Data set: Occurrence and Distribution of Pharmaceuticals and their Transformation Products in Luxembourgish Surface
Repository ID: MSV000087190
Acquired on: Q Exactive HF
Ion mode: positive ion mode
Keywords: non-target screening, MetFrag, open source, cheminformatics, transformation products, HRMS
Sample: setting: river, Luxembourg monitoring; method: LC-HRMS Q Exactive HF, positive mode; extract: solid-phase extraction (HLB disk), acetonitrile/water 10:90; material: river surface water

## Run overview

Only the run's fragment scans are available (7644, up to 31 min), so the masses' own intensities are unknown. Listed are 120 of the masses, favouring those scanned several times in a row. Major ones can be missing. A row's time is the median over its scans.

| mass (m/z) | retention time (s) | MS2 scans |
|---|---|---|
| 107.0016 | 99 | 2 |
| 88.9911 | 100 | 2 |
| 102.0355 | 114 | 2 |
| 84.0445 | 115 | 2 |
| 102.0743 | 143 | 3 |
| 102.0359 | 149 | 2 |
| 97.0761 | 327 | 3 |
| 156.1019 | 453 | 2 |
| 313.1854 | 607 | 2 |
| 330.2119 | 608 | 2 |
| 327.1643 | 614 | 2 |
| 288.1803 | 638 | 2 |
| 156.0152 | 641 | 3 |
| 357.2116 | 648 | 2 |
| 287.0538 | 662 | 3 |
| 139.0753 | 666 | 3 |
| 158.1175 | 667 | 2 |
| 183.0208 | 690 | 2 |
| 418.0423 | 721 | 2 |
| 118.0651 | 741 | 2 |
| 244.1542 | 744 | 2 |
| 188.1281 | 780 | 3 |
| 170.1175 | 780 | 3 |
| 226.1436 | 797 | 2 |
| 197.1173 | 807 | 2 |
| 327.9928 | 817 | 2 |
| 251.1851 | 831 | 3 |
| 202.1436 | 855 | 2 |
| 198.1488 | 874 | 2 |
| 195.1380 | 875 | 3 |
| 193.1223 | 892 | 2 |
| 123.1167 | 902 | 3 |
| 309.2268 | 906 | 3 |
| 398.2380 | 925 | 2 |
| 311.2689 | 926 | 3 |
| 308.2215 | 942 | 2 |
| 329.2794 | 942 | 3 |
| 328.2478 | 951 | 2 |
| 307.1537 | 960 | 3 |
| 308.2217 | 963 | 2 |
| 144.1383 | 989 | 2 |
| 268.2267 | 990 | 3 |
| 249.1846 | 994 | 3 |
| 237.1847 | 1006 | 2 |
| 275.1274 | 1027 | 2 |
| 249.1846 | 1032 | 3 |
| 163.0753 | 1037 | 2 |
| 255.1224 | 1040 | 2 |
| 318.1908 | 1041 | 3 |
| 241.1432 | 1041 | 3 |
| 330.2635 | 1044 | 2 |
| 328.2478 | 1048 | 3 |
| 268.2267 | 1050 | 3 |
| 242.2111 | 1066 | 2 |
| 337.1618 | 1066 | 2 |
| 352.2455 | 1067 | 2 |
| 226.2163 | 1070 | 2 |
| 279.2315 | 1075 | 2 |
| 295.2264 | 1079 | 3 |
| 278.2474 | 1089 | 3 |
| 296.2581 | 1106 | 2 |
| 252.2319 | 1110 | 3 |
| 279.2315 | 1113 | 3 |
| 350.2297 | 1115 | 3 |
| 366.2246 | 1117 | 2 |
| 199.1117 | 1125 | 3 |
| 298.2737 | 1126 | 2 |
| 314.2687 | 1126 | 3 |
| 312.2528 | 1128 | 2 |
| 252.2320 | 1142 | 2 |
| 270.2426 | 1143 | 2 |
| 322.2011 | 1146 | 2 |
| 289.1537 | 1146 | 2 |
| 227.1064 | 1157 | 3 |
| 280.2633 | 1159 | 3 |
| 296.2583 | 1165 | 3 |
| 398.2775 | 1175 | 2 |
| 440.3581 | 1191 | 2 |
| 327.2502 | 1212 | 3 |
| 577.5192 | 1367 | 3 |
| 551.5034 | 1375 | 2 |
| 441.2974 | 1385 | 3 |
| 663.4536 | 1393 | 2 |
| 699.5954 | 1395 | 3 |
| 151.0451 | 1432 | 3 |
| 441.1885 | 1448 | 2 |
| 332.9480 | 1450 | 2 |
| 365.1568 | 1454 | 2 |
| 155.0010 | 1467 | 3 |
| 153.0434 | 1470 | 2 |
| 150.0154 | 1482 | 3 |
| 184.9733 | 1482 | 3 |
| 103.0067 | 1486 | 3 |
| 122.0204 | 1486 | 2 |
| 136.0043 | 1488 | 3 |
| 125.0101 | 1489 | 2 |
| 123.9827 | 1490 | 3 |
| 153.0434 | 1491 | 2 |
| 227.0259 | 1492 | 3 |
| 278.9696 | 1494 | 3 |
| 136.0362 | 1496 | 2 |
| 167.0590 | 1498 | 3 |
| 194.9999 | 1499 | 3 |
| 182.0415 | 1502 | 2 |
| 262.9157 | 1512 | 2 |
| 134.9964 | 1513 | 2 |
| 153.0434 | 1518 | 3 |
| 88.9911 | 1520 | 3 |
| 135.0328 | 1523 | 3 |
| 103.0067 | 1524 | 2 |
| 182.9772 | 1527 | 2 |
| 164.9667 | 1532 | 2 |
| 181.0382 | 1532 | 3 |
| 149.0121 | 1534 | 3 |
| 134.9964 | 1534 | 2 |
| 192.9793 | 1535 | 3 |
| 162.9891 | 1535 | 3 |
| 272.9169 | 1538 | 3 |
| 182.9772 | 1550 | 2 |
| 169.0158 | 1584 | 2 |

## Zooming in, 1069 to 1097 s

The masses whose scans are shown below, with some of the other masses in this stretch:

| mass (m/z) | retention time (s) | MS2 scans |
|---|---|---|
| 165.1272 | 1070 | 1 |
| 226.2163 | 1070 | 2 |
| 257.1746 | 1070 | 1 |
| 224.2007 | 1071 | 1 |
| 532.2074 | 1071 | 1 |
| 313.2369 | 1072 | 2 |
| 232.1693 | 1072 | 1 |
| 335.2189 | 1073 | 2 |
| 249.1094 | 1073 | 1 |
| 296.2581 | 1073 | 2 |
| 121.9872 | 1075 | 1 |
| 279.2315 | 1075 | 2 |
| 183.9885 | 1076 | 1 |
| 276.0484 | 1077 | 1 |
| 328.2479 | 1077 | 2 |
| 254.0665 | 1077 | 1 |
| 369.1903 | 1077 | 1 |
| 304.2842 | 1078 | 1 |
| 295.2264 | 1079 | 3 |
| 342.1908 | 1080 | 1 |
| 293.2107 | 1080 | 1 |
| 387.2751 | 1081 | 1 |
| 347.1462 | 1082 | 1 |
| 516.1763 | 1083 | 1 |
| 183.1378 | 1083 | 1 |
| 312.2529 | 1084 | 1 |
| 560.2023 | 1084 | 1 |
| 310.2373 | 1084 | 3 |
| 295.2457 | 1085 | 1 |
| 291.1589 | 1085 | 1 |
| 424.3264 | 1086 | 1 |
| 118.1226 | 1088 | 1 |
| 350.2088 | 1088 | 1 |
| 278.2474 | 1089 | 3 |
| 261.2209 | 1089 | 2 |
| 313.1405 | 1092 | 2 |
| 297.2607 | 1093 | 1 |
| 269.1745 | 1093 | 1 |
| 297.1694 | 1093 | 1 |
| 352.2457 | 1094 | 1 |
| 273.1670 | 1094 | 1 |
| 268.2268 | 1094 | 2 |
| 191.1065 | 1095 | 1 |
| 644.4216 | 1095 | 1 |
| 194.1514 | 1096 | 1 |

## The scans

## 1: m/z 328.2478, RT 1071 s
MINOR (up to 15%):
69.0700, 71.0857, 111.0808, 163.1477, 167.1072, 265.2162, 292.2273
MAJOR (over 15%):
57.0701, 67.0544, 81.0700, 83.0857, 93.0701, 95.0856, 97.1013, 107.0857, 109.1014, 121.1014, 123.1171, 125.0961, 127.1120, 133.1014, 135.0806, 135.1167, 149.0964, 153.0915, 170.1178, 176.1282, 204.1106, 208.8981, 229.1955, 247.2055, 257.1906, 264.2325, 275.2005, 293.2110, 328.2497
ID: Best ion formula, uncertain: C18H34NO4+. Confidence 0.87.
Peaks: 57.0701 = C4H9+; 67.0544 = C5H7+; 69.0700 = C5H9+; 71.0857 = C5H11+; 81.0700 = C6H9+; 83.0857 = C6H11+; 93.0701 = C7H9+; 95.0856 = C7H11+; 97.1013 = C7H13+; 107.0857 = C8H11+; 109.1014 = C8H13+; 111.0808 = C7H11O+; 121.1014 = C9H13+; 123.1171 = C9H15+; 125.0961 = C8H13O+; 127.1120 = C8H15O+; 133.1014 = C10H13+; 135.0806 = C9H11O+; 135.1167 = C10H15+; 149.0964 = C10H13O+; 153.0915 = C9H13O2+; 163.1477 = C12H19+; 167.1072 = C10H15O2+; 170.1178 = C9H16NO2+; 176.1282 = C8H18NO3+; 229.1955 = C17H25+; 247.2055 = C17H27O+; 257.1906 = C18H25O+; 264.2325 = C17H30NO+ loss of CH2O2 + H2O; 265.2162 = C17H29O2+ loss of CH5NO2; 275.2005 = C18H27O2+ loss of 2 H2O + NH3; 292.2273 = C18H30NO2+ loss of 2 H2O; 293.2110 = C18H29O3+ loss of H2O + NH3; 328.2497 = precursor
Chance of each structure for C18H33NO4 [M+H]+: 0.10 10-nitrooleic acid, CCCCCCCCC(=CCCCCCCCC(=O)O)[N+](=O)[O-]; 0.90 something else

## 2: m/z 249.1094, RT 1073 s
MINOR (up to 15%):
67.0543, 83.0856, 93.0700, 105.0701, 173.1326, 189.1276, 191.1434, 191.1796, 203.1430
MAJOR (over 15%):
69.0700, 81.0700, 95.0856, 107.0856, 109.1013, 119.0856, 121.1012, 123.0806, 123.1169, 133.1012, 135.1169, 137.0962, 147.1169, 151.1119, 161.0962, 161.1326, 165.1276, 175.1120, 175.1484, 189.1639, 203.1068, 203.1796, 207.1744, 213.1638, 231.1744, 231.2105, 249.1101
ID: Small ions: 165.1276 C11H17O+, 151.1119 C10H15O+, 147.1169 C11H15+, 137.0962 C9H13O+, 135.1169 C10H15+, 133.1012 C10H13+, 123.1169 C9H15+, 123.0806 C8H11O+, 121.1012 C9H13+, 119.0856 C9H11+, 109.1013 C8H13+, 107.0856 C8H11+, 105.0701 C8H9+, 95.0856 C7H11+, 93.0700 C7H9+, 83.0856 C6H11+, 81.0700 C6H9+, 69.0700 C5H9+, 67.0543 C5H7+.

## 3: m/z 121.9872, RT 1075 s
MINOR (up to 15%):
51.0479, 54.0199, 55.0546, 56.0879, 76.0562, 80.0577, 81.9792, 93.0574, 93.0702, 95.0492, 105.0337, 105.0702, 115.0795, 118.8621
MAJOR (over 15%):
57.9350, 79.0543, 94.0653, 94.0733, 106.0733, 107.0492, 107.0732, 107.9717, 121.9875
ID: Likely inorganic or metal-containing ion. This scan alone may not settle the call. Confidence 0.78.

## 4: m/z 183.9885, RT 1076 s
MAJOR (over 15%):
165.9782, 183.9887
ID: C7H6NOS2+; most likely C7H5NOS2 as [M+H]+. No structure assigned. Confidence 0.84.
Peaks: 165.9782 = C7H4NS2+ loss of H2O; 183.9887 = precursor

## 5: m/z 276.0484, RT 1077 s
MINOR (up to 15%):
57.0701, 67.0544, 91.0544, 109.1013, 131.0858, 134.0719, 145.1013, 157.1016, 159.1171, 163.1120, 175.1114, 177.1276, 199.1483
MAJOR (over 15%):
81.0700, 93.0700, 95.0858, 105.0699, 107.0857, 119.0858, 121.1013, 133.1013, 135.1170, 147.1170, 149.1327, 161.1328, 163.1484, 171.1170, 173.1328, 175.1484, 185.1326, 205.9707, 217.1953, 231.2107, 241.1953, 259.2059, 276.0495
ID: Small ions: 93.0700 C7H9+, 91.0544 C7H7+, 81.0700 C6H9+, 67.0544 C5H7+, 57.0701 C4H9+.

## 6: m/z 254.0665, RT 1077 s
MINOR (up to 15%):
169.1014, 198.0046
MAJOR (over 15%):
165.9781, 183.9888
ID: Ranked ion formulas (unconfirmed): C11H12NO6+ 0.55; C12H16NOS2+ 0.26; C9H12ClF3N3+ 0.14. The first would be C11H11NO6 as [M+H]+.

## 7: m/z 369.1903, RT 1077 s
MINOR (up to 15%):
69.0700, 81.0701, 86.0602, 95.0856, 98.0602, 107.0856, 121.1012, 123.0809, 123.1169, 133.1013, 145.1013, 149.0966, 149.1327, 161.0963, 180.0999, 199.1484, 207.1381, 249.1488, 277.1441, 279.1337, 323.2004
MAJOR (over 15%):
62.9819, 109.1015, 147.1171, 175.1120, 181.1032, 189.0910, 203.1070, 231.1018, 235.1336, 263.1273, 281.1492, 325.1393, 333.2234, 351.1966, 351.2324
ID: Best ion formula, uncertain: C19H29O7+. Confidence 0.52.
Peaks: 69.0700 = C5H9+; 81.0701 = C6H9+; 95.0856 = C7H11+; 107.0856 = C8H11+; 109.1015 = C8H13+; 121.1012 = C9H13+; 123.0809 = C8H11O+; 123.1169 = C9H15+; 133.1013 = C10H13+; 145.1013 = C11H13+; 147.1171 = C11H15+; 149.0966 = C10H13O+; 149.1327 = C11H17+; 161.0963 = C11H13O+; 175.1120 = C12H15O+; 189.0910 = C12H13O2+; 199.1484 = C15H19+; 203.1070 = C13H15O2+; 207.1381 = C13H19O2+; 235.1336 = C14H19O3+; 249.1488 = C15H21O3+; 263.1273 = C15H19O4+; 277.1441 = C16H21O4+ loss of C3H8O3

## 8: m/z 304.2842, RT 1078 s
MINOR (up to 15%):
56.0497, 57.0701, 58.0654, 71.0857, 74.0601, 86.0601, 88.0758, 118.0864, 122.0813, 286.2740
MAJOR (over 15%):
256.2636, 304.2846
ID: Composition C17H38NO3+; not identified further. Confidence 0.98. Class: Organonitrogen compounds.
Peaks: 56.0497 = C3H6N+; 57.0701 = C4H9+; 58.0654 = C3H8N+; 71.0857 = C5H11+; 74.0601 = C3H8NO+; 86.0601 = C4H8NO+; 88.0758 = C4H10NO+; 118.0864 = C5H12NO2+; 122.0813 = C4H12NO3+; 256.2636 = C16H34NO+ loss of CH4O2; 286.2740 = C17H36NO2+ loss of H2O; 304.2846 = precursor

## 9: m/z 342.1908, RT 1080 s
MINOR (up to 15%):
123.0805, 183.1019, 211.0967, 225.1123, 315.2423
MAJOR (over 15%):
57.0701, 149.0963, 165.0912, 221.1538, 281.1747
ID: C17H28NO6+; most likely C17H24O6 as [M+NH4]+. No structure assigned. Confidence 0.86.
Peaks: 57.0701 = C4H9+; 123.0805 = C8H11O+; 149.0963 = C10H13O+; 165.0912 = C10H13O2+; 183.1019 = C10H15O3+; 211.0967 = C11H15O4+; 221.1538 = C14H21O2+; 225.1123 = C12H17O4+; 281.1747 = C16H25O4+ loss of CH3NO2

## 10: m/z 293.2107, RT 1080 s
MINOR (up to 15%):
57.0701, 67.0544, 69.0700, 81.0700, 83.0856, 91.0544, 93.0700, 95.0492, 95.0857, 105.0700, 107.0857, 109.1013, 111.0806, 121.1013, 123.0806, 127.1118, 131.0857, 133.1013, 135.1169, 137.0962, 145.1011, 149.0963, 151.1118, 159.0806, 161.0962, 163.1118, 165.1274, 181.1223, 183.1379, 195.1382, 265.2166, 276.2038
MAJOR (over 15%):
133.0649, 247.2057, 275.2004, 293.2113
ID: Composition C18H29O3+; not identified further. Confidence 1.00.
Peaks: 57.0701 = C4H9+; 67.0544 = C5H7+; 69.0700 = C5H9+; 81.0700 = C6H9+; 83.0856 = C6H11+; 91.0544 = C7H7+; 93.0700 = C7H9+; 95.0492 = C6H7O+; 95.0857 = C7H11+; 105.0700 = C8H9+; 107.0857 = C8H11+; 109.1013 = C8H13+; 111.0806 = C7H11O+; 121.1013 = C9H13+; 123.0806 = C8H11O+; 127.1118 = C8H15O+; 131.0857 = C10H11+; 133.0649 = C9H9O+; 133.1013 = C10H13+; 135.1169 = C10H15+; 137.0962 = C9H13O+; 145.1011 = C11H13+; 149.0963 = C10H13O+; 151.1118 = C10H15O+; 159.0806 = C11H11O+; 161.0962 = C11H13O+; 163.1118 = C11H15O+; 165.1274 = C11H17O+; 181.1223 = C11H17O2+; 183.1379 = C11H19O2+; 195.1382 = C12H19O2+ loss of C6H10O; 247.2057 = C17H27O+ loss of CH2O2; 265.2166 = C17H29O2+ loss of CO; 275.2004 = C18H27O2+ loss of H2O; 293.2113 = precursor

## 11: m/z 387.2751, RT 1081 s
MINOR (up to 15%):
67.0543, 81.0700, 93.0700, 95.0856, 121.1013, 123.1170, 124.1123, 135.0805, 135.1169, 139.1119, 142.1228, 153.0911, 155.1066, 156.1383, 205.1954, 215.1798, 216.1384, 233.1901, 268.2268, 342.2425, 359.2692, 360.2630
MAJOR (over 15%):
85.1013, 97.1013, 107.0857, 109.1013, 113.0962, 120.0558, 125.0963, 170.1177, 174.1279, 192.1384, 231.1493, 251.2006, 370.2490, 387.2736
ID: Formula C22H34N4O2 ([M+H]+), rings plus double bonds: 8. No structure assigned.
Peaks: 67.0543 = C5H7+; 81.0700 = C6H9+; 85.1013 = C6H13+; 93.0700 = C7H9+; 95.0856 = C7H11+; 97.1013 = C7H13+; 107.0857 = C8H11+; 109.1013 = C8H13+; 113.0962 = C7H13O+; 120.0558 = C6H6N3+; 121.1013 = C9H13+; 123.1170 = C9H15+; 124.1123 = C8H14N+; 125.0963 = C8H13O+; 135.0805 = C9H11O+; 135.1169 = C10H15+; 139.1119 = C9H15O+; 142.1228 = C8H16NO+; 153.0911 = C9H13O2+; 155.1066 = C9H15O2+; 156.1383 = C9H18NO+; 170.1177 = C9H16NO2+; 174.1279 = C12H16N+; 192.1384 = C12H18NO+; 205.1954 = C15H25+; 215.1798 = C16H23+; 216.1384 = C14H18NO+; 231.1493 = C14H19N2O+; 233.1901 = C16H25O+; 251.2006 = C16H27O2+; 268.2268 = C16H30NO2+; 370.2490 = C22H32N3O2+ loss of NH3; 387.2736 = precursor

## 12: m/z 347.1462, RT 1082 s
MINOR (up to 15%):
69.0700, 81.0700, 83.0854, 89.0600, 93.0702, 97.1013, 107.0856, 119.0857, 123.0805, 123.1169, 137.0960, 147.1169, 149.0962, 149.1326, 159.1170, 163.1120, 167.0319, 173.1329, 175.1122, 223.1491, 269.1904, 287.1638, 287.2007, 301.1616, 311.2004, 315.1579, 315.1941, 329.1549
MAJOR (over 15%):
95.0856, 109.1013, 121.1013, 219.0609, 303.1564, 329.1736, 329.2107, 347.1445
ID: Comes out with scan 9, and together they fit one molecule, C17H24O6, as [M+NH4]+ there and [M+Na]+ here. So this ion is probably C17H24NaO6+.
Peaks: 69.0700 = C5H9+; 81.0700 = C6H9+; 83.0854 = C6H11+; 89.0600 = C4H9O2+; 93.0702 = C7H9+; 95.0856 = C7H11+; 97.1013 = C7H13+; 107.0856 = C8H11+; 109.1013 = C8H13+; 119.0857 = C9H11+; 121.1013 = C9H13+; 123.0805 = C8H11O+; 123.1169 = C9H15+; 137.0960 = C9H13O+; 147.1169 = C11H15+; 149.0962 = C10H13O+; 149.1326 = C11H17+; 159.1170 = C12H15+; 163.1120 = C11H15O+; 167.0319 = C6H8NaO4+; 173.1329 = C13H17+; 175.1122 = C12H15O+; 303.1564 = C16H24NaO4+ loss of CO2; 347.1445 = precursor

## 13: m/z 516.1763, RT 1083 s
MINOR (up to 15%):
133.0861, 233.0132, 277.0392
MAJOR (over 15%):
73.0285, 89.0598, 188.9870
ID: Ranked ion formulas (unconfirmed): C19H36NO11P2+ 0.25. Small ions: 133.0861 C6H13O3+, 89.0598 C4H9O2+, 73.0285 C3H5O2+. Commonly read as 89.0598 (polyethylene glycol unit), though other structures fit.

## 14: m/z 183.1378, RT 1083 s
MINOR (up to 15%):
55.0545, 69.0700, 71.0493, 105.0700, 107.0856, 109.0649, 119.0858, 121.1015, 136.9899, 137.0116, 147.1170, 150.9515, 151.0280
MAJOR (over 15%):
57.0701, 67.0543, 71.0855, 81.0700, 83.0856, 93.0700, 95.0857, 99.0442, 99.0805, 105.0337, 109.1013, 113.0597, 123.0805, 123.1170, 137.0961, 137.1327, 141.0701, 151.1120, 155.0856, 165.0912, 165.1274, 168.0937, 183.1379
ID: Composition C11H19O2+; not identified further. Confidence 1.00.
Peaks: 55.0545 = C4H7+; 57.0701 = C4H9+; 67.0543 = C5H7+; 69.0700 = C5H9+; 71.0493 = C4H7O+; 71.0855 = C5H11+; 81.0700 = C6H9+; 83.0856 = C6H11+; 93.0700 = C7H9+ loss of C4H10O2; 95.0857 = C7H11+ loss of C4H8O2; 99.0442 = C5H7O2+ loss of C6H12; 99.0805 = C6H11O+ loss of C5H8O; 105.0700 = C8H9+; 107.0856 = C8H11+ loss of C3H8O2; 109.0649 = C7H9O+ loss of C4H10O; 109.1013 = C8H13+ loss of C3H6O2; 113.0597 = C6H9O2+ loss of C5H10; 119.0858 = C9H11+; 121.1015 = C9H13+ loss of C2H6O2; 123.0805 = C8H11O+ loss of C3H8O; 123.1170 = C9H15+ loss of C2H4O2; 137.0961 = C9H13O+ loss of C2H6O; 137.1327 = C10H17+ loss of CH2O2; 147.1170 = C11H15+ loss of 2 H2O; 151.1120 = C10H15O+ loss of CH4O; 165.1274 = C11H17O+ loss of H2O; 183.1379 = precursor

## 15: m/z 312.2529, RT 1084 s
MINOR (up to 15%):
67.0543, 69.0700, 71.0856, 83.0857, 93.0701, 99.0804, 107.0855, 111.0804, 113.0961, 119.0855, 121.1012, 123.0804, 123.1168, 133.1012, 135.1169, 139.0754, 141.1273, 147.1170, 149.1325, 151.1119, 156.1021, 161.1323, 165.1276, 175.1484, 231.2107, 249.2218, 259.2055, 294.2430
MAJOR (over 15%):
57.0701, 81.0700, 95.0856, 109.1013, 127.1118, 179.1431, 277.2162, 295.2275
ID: Composition C18H34NO3+; not identified further. Confidence 1.00.
Peaks: 57.0701 = C4H9+; 67.0543 = C5H7+; 69.0700 = C5H9+; 71.0856 = C5H11+; 81.0700 = C6H9+; 83.0857 = C6H11+; 93.0701 = C7H9+; 95.0856 = C7H11+; 99.0804 = C6H11O+; 107.0855 = C8H11+; 109.1013 = C8H13+; 111.0804 = C7H11O+; 113.0961 = C7H13O+; 119.0855 = C9H11+; 121.1012 = C9H13+; 123.0804 = C8H11O+; 123.1168 = C9H15+; 127.1118 = C8H15O+; 133.1012 = C10H13+; 135.1169 = C10H15+; 139.0754 = C8H11O2+; 141.1273 = C9H17O+; 147.1170 = C11H15+; 149.1325 = C11H17+; 151.1119 = C10H15O+; 156.1021 = C8H14NO2+; 161.1323 = C12H17+; 165.1276 = C11H17O+; 179.1431 = C12H19O+; 231.2107 = C17H27+; 249.2218 = C17H29O+ loss of CH5NO2; 259.2055 = C18H27O+ loss of 2 H2O + NH3; 277.2162 = C18H29O2+ loss of H2O + NH3; 294.2430 = C18H32NO2+ loss of H2O; 295.2275 = C18H31O3+ loss of NH3

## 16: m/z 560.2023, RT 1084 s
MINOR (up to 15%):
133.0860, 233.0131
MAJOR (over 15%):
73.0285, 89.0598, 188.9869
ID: Ranked ion formulas (unconfirmed): C21H40NO12P2+ 0.38. Small ions: 89.0598 C4H9O2+, 73.0285 C3H5O2+. Commonly read as 89.0598 (polyethylene glycol unit), though other structures fit.

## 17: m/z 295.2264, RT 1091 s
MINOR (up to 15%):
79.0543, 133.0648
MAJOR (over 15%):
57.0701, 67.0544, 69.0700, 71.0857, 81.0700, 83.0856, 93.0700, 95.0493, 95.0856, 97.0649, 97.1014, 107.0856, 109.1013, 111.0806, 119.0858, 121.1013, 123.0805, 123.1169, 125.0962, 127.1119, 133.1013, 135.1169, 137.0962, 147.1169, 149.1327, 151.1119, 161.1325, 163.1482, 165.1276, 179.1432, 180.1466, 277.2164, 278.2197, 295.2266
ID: C18H31O3+; most likely C18H30O3 as [M+H]+. No structure assigned. Confidence 1.00.
Peaks: 57.0701 = C4H9+; 67.0544 = C5H7+; 69.0700 = C5H9+; 71.0857 = C5H11+; 79.0543 = C6H7+; 81.0700 = C6H9+; 83.0856 = C6H11+; 93.0700 = C7H9+; 95.0493 = C6H7O+; 95.0856 = C7H11+; 97.0649 = C6H9O+; 97.1014 = C7H13+; 107.0856 = C8H11+; 109.1013 = C8H13+; 111.0806 = C7H11O+; 119.0858 = C9H11+; 121.1013 = C9H13+; 123.0805 = C8H11O+; 123.1169 = C9H15+; 125.0962 = C8H13O+; 127.1119 = C8H15O+; 133.0648 = C9H9O+; 133.1013 = C10H13+; 135.1169 = C10H15+; 137.0962 = C9H13O+; 147.1169 = C11H15+; 149.1327 = C11H17+; 151.1119 = C10H15O+; 161.1325 = C12H17+; 163.1482 = C12H19+; 165.1276 = C11H17O+; 179.1432 = C12H19O+; 277.2164 = C18H29O2+ loss of H2O; 295.2266 = precursor

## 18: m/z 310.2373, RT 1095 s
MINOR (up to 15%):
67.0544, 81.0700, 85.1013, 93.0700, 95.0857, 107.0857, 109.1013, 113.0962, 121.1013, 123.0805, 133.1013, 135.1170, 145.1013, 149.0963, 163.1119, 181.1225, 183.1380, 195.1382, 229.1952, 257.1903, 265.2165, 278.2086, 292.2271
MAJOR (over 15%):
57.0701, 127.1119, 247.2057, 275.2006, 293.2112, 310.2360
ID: Composition C18H32NO3+; not identified further. Confidence 1.00.
Peaks: 57.0701 = C4H9+; 67.0544 = C5H7+; 81.0700 = C6H9+; 85.1013 = C6H13+; 93.0700 = C7H9+; 95.0857 = C7H11+; 107.0857 = C8H11+; 109.1013 = C8H13+; 113.0962 = C7H13O+; 121.1013 = C9H13+; 123.0805 = C8H11O+; 127.1119 = C8H15O+; 133.1013 = C10H13+; 135.1170 = C10H15+; 145.1013 = C11H13+; 149.0963 = C10H13O+; 163.1119 = C11H15O+; 181.1225 = C11H17O2+; 183.1380 = C11H19O2+; 195.1382 = C12H19O2+; 229.1952 = C17H25+; 247.2057 = C17H27O+ loss of CH5NO2; 257.1903 = C18H25O+ loss of 2 H2O + NH3; 265.2165 = C17H29O2+ loss of CH3NO; 275.2006 = C18H27O2+ loss of H2O + NH3; 292.2271 = C18H30NO2+ loss of H2O; 293.2112 = C18H29O3+ loss of NH3; 310.2360 = precursor

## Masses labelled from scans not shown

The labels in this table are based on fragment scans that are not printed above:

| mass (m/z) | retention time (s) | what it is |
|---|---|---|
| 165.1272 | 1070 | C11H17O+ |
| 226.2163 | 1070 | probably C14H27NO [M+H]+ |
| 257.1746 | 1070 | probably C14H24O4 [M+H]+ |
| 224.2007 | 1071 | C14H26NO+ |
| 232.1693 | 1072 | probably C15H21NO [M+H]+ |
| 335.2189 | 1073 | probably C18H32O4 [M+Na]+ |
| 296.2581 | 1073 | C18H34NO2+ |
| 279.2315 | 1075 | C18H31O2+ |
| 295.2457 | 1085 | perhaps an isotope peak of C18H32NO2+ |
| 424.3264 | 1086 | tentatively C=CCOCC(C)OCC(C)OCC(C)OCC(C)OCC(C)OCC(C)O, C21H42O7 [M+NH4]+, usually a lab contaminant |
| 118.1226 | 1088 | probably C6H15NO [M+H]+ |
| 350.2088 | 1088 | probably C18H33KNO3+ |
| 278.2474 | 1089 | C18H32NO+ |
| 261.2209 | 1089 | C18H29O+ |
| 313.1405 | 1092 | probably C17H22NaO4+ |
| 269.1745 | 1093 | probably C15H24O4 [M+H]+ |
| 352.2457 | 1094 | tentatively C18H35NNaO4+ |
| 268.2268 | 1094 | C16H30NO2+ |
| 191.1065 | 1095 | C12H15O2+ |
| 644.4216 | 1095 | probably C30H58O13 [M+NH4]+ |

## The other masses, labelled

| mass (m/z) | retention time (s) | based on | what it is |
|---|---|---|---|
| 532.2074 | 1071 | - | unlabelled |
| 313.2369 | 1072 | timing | probably [M+H]+ of the molecule that gives 335.2189 (C18H32O4) |
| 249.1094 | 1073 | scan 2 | unlabelled |
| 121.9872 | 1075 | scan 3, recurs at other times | probably an inorganic or metal-containing ion (perhaps background, or a peak's tail) |
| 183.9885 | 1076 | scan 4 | probably C7H5NOS2 [M+H]+ |
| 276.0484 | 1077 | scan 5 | unlabelled |
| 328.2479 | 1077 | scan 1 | tentatively C18H34NO4+ |
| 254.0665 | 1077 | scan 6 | unlabelled |
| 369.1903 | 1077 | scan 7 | tentatively C19H29O7+ |
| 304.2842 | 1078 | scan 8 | C17H38NO3+ |
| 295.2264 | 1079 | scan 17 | probably C18H30O3 [M+H]+ |
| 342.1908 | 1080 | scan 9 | probably C17H24O6 [M+NH4]+ |
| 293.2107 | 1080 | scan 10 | C18H29O3+ |
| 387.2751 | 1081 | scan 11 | probably C22H34N4O2 [M+H]+ |
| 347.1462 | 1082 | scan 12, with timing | probably [M+Na]+ of the molecule that gives 342.1908 (C17H24O6) |
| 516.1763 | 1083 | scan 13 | unlabelled |
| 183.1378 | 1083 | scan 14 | C11H19O2+ |
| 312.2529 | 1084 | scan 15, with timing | probably [M+NH4]+ of the molecule that gives 295.2264 (C18H30O3) |
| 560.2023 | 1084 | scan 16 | unlabelled |
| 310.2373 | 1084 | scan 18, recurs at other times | C18H32NO3+ (perhaps background, or a peak's tail) |
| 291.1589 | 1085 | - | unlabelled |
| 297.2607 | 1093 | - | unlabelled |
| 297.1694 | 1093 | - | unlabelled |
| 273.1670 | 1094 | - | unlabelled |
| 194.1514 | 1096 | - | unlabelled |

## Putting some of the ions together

- At 1073 s, 2 masses probably come from one molecule, C18H32O4: 335.2189 [M+Na]+ and 313.2369 [M+H]+.
- At 1079 s, 2 masses probably come from one molecule, C18H30O3: 295.2264 [M+H]+ and 312.2529 [M+NH4]+.
- At 1080 s, 2 masses probably come from one molecule, C17H24O6: 342.1908 [M+NH4]+ and 347.1462 [M+Na]+.